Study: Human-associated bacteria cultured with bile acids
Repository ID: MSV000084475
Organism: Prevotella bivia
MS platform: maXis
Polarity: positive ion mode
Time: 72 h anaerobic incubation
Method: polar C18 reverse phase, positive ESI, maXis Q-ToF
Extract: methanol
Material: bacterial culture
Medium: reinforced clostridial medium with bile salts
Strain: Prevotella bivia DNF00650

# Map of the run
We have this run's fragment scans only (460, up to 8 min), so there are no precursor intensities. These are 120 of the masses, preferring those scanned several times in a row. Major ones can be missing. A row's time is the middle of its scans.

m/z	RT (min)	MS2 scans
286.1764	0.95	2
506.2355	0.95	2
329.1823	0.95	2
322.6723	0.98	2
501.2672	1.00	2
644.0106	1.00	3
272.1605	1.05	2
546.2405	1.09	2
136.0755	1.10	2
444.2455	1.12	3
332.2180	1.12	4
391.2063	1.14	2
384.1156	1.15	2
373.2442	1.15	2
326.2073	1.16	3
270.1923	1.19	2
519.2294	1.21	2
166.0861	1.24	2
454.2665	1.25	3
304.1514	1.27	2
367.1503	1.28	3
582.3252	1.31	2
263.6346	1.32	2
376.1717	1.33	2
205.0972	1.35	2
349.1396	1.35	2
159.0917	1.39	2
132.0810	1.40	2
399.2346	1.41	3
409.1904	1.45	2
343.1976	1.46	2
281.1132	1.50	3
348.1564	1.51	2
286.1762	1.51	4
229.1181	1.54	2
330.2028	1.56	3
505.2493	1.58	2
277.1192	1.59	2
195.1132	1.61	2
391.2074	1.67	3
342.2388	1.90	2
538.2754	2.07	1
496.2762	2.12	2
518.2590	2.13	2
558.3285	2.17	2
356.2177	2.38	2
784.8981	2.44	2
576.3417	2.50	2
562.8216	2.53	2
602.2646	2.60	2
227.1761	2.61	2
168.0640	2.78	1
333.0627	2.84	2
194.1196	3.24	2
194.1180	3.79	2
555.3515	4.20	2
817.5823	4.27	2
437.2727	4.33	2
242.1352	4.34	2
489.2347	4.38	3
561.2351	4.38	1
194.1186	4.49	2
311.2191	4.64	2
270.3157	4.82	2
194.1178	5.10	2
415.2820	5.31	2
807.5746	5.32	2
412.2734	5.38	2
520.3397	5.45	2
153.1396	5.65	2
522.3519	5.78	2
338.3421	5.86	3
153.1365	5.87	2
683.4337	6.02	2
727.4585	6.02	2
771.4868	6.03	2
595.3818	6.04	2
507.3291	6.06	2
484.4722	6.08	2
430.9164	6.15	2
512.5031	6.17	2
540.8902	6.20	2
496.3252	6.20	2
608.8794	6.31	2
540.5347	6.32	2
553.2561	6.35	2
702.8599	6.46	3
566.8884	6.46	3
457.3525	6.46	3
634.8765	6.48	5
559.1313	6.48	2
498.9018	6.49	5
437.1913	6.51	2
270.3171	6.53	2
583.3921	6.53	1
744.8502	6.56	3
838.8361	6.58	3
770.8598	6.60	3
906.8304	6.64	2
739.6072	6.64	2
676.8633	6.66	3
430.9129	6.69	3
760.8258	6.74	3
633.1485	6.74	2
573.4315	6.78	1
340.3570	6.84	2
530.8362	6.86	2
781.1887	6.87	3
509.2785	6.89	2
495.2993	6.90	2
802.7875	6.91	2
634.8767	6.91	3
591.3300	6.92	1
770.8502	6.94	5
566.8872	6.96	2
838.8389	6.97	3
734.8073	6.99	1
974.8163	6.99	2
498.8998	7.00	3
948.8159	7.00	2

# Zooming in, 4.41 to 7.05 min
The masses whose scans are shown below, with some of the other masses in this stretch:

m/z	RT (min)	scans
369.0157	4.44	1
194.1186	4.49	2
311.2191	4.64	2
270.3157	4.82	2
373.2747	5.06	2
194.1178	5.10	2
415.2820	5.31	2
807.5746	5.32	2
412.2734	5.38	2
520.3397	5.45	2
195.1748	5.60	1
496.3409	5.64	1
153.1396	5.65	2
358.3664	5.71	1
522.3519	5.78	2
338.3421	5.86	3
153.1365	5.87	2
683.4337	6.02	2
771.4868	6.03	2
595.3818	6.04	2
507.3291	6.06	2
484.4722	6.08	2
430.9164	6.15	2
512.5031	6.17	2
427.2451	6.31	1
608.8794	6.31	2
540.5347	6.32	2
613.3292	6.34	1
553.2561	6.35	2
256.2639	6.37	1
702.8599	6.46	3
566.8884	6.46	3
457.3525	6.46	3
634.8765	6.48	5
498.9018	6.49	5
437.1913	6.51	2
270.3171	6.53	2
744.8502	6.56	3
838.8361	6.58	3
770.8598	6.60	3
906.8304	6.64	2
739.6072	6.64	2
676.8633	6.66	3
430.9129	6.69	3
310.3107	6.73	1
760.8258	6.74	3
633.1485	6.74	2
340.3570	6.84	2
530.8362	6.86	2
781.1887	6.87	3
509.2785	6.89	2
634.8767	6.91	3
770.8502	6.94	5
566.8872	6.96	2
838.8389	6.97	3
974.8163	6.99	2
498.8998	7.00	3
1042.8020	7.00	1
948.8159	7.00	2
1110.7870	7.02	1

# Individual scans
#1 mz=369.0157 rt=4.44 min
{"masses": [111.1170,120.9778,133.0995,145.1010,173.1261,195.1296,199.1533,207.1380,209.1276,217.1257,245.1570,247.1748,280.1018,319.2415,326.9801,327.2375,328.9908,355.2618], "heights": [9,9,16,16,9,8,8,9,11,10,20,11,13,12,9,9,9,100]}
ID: By mass alone: 145.1010 C11H13+, 111.1170 C8H15+. No confident formula. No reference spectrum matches.

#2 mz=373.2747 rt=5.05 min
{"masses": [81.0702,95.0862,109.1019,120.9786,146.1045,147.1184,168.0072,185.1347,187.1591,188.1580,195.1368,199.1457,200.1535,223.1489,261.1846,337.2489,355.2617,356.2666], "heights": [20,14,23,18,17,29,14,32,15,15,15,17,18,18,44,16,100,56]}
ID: Fragment formulas: 355.2617 C24H35O2+, 261.1846 C17H25O2+. The ion is C24H37O3+. Much of the strong signal is not assigned to this ion.

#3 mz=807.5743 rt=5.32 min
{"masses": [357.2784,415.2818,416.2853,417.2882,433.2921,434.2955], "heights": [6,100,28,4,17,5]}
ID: The ion is C48H80NaO8+. Estimated probability 0.97. Likely class: Steroids and steroid derivatives.

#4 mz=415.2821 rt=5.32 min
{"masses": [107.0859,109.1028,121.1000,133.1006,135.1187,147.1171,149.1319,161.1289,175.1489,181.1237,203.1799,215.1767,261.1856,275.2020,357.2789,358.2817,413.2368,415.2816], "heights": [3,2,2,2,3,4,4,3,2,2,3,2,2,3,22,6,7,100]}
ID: Assigned ions: 357.2789 C24H37O2+, 275.2020 C18H27O2+, 203.1799 C15H23+, 149.1319 C11H17+, 147.1171 C11H15+, 107.0859 C8H11+. Level 3: C24H40O4 | [M+Na]+ | ChenoDeoxyCholic acid or isomer | CC(CCC(=O)O)C1CCC2C3C(O)CC4CC(O)CCC4(C)C3CCC12C Ambiguous: Isodeoxycholic acid (CC(CCC(=O)O)C1CCC2C3C(O)CC4CCCCC4(C)C3CC(O)C12C) fits too. Compound class: Lipids and lipid-like molecules / Steroids and steroid derivatives.

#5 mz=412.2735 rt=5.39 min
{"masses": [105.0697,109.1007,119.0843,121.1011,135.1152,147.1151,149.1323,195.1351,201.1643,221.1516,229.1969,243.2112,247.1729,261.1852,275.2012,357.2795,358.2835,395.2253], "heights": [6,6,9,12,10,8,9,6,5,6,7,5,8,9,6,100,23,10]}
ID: By mass alone: 149.1323 C11H17+, 121.1011 C9H13+, 109.1007 C8H13+, 105.0697 C8H9+. No confident formula. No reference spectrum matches.

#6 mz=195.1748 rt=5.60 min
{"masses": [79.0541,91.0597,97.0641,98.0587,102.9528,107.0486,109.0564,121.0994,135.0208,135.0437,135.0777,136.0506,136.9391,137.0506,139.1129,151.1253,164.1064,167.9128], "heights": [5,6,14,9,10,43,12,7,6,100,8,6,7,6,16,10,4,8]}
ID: Neutral losses: C4H8 to 139.1129. Assigned product ions: 97.0641 C6H9O+, 79.0541 C6H7+. C13H23O+; most likely C13H22O as [M+H]+. No structure assigned. Much of the strong signal is not assigned to this ion.

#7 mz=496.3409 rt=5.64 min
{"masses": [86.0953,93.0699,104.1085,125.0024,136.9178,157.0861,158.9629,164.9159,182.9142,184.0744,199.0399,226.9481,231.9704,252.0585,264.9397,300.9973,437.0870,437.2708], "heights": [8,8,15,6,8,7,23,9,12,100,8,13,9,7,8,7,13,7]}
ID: Fragments: 184.0744 C5H15NO4P+, 93.0699 C7H9+. The ion is C24H51NO7P+. Estimated probability 0.99. Likely class: Glycerophospholipids.

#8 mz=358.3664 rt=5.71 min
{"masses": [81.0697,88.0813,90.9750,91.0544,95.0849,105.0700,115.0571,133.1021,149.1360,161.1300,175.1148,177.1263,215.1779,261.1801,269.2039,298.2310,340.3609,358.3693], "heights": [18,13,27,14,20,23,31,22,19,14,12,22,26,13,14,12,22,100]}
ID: By mass alone: 133.1021 C10H13+, 105.0700 C8H9+, 95.0849 C7H11+, 91.0544 C7H7+, 81.0697 C6H9+. No confident formula. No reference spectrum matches.

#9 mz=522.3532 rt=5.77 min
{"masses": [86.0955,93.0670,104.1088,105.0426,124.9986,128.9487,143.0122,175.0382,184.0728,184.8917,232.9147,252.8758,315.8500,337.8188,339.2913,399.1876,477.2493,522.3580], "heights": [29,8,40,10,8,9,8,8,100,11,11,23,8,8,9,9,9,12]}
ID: Assigned ions: 184.0728 C5H15NO4P+, 175.0382 C10H7O3+, 86.0955 C5H12N+. Best ion formula, uncertain: C26H53NO7P+. Estimated probability 0.89.

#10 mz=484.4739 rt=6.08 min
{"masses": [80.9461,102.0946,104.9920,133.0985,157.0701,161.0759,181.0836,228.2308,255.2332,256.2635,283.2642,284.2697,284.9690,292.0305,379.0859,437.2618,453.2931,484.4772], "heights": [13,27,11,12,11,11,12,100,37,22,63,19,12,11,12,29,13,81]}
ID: Tentative formulas, best first: C30H62NO3+ 0.50. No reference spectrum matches.

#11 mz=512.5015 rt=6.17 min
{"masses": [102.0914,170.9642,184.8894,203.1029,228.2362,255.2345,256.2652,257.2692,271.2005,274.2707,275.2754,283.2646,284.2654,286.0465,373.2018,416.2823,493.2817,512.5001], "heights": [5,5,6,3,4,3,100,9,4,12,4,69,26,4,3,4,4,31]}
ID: The ion is C32H66NO3+. A better scan would help confirm this.

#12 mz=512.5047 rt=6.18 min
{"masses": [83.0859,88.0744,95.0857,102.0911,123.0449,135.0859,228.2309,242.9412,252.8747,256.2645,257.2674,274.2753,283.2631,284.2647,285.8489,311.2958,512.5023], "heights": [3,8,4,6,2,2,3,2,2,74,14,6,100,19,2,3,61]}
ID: Assigned product ions: 283.2631 C18H35O2+, 274.2753 C16H36NO2+, 256.2645 C16H34NO+, 102.0911 C5H12NO+. The ion is C32H66NO3+. Estimated probability 0.99.

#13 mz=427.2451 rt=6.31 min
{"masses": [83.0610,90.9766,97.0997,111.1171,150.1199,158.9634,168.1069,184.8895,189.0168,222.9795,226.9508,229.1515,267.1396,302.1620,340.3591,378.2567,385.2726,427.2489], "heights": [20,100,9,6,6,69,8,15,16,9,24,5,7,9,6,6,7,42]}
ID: Best ion formula, uncertain: C24H36NaO5+. The call may need more than this one scan. Much of the strong signal is not assigned to this ion.

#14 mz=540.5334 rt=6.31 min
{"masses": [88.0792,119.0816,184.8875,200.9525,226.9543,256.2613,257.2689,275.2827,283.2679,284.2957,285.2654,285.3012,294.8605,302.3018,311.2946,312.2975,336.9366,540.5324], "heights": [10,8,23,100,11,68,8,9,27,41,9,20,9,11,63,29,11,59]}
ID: Best ion formula, uncertain: C34H70NO3+. The call may need more than this one scan.

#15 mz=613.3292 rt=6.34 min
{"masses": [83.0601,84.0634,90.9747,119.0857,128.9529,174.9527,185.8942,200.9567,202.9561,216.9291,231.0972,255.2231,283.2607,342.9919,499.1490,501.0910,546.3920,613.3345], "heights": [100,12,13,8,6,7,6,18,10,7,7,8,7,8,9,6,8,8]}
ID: By mass alone: 119.0857 C9H11+, 83.0601 C4H7N2+. No confident formula. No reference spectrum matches.

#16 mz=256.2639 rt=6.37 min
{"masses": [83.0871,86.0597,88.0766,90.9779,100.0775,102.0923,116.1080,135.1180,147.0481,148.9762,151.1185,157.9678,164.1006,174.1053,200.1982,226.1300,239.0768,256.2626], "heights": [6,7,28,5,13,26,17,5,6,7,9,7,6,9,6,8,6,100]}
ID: Assigned ions: 88.0766 C4H10NO+, 86.0597 C4H8NO+. C16H34NO+; most likely C16H33NO as [M+H]+. No structure assigned.

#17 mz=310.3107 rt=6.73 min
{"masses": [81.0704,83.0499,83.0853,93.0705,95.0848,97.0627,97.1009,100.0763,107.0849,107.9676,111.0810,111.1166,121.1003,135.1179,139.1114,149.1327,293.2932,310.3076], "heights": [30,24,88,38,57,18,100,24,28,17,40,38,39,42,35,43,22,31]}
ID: Peaks explained: 97.1009 C7H13+, 95.0848 C7H11+, 83.0853 C6H11+. C20H40NO+; most likely C20H39NO as [M+H]+. No structure assigned. Estimated probability 0.82.

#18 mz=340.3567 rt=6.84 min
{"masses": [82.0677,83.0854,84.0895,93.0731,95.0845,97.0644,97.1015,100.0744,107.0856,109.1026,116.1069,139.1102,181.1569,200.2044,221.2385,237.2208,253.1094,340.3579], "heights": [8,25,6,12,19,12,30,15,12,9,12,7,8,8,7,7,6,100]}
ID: Peaks explained: 107.0856 C8H11+, 97.1015 C7H13+, 97.0644 C6H9O+, 83.0854 C6H11+. The ion is C22H46NO+.

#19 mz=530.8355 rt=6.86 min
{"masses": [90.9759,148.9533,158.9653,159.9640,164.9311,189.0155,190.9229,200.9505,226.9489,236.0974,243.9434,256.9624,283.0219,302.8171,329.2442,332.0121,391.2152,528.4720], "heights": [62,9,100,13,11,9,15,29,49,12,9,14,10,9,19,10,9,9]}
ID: Reads as inorganic or metal-containing ion. A better scan would help confirm this. Estimated probability 0.78.

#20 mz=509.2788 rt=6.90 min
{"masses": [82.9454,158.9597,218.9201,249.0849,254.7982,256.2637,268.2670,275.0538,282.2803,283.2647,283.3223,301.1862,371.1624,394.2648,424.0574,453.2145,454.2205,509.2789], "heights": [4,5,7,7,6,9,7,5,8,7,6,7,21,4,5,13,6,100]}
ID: Neutral losses: C4H8 to 453.2145. No confident formula. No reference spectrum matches.

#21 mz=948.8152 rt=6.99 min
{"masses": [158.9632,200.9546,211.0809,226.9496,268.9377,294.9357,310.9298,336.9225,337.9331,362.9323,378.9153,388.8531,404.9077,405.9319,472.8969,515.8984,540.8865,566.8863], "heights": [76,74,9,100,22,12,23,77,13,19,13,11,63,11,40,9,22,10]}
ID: Reads as salt cluster ion (C12H14N2O28Na12K+). A better scan would help confirm this. Estimated probability 0.76.

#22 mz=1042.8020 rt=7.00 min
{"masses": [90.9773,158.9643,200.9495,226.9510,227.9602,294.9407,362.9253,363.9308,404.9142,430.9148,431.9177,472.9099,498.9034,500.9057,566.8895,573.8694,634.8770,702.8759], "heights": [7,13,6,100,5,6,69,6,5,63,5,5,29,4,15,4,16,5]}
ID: Reads as salt cluster ion. Estimated probability 0.95.

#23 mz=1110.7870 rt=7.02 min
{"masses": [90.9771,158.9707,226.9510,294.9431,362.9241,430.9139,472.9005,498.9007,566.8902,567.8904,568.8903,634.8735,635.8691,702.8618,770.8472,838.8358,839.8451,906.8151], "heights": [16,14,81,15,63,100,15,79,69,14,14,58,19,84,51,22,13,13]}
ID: Reads as salt cluster ion. Estimated probability 0.90.

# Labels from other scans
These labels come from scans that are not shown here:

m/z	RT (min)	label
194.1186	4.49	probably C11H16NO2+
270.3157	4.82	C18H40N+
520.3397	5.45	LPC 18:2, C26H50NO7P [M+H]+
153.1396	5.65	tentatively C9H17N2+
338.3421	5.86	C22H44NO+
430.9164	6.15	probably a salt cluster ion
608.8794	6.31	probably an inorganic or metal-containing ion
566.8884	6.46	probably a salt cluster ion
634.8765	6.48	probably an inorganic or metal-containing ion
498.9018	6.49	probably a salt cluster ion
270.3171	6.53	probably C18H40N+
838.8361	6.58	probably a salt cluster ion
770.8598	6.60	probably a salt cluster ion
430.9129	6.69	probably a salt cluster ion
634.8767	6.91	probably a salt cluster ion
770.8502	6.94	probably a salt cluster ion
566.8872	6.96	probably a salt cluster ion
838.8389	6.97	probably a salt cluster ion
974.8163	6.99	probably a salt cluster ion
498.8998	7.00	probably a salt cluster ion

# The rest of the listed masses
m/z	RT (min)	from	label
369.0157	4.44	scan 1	unknown
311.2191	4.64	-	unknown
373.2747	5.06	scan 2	probably C24H37O3+ (the spectrum may be mixed)
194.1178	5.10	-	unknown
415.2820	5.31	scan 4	tentatively ChenoDeoxyCholic acid or an isomer, C24H40O4 [M+Na]+
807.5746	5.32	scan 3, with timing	probably [2M+Na]+ of the molecule that gives 415.2820 (tentatively ChenoDeoxyCholic acid or an isomer)
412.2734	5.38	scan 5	unknown
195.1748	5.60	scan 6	probably C13H22O [M+H]+ (the spectrum may be mixed)
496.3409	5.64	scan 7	C24H51NO7P+
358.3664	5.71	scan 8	unknown
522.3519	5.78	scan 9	tentatively C26H53NO7P+
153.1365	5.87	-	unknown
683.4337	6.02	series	probably an ethoxylated polymer, one of a series with steps of C2H4O
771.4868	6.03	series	probably an ethoxylated polymer, one of a series with steps of C2H4O
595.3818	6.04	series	probably an ethoxylated polymer, one of a series with steps of C2H4O
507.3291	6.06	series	probably an ethoxylated polymer, one of a series with steps of C2H4O
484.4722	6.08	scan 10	unknown
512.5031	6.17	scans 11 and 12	probably C32H66NO3+
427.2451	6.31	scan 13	tentatively C24H36NaO5+ (the spectrum may be mixed)
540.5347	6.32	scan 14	tentatively C34H70NO3+
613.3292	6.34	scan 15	unknown
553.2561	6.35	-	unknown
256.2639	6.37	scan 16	probably C16H33NO [M+H]+
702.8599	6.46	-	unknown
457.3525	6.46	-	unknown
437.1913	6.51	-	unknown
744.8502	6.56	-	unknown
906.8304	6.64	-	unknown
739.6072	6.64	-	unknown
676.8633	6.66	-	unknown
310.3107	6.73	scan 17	probably C20H39NO [M+H]+
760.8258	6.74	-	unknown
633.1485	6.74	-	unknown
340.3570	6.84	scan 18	probably C22H46NO+
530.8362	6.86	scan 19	probably an inorganic or metal-containing ion
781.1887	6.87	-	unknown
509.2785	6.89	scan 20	unknown
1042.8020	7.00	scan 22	probably a salt cluster ion
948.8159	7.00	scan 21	probably a salt cluster ion
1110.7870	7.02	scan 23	probably a salt cluster ion

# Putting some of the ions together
- At 5.31 min, 2 masses probably come from one molecule, tentatively ChenoDeoxyCholic acid or an isomer (C24H40O4): 415.2820 [M+Na]+ and 807.5746 [2M+Na]+.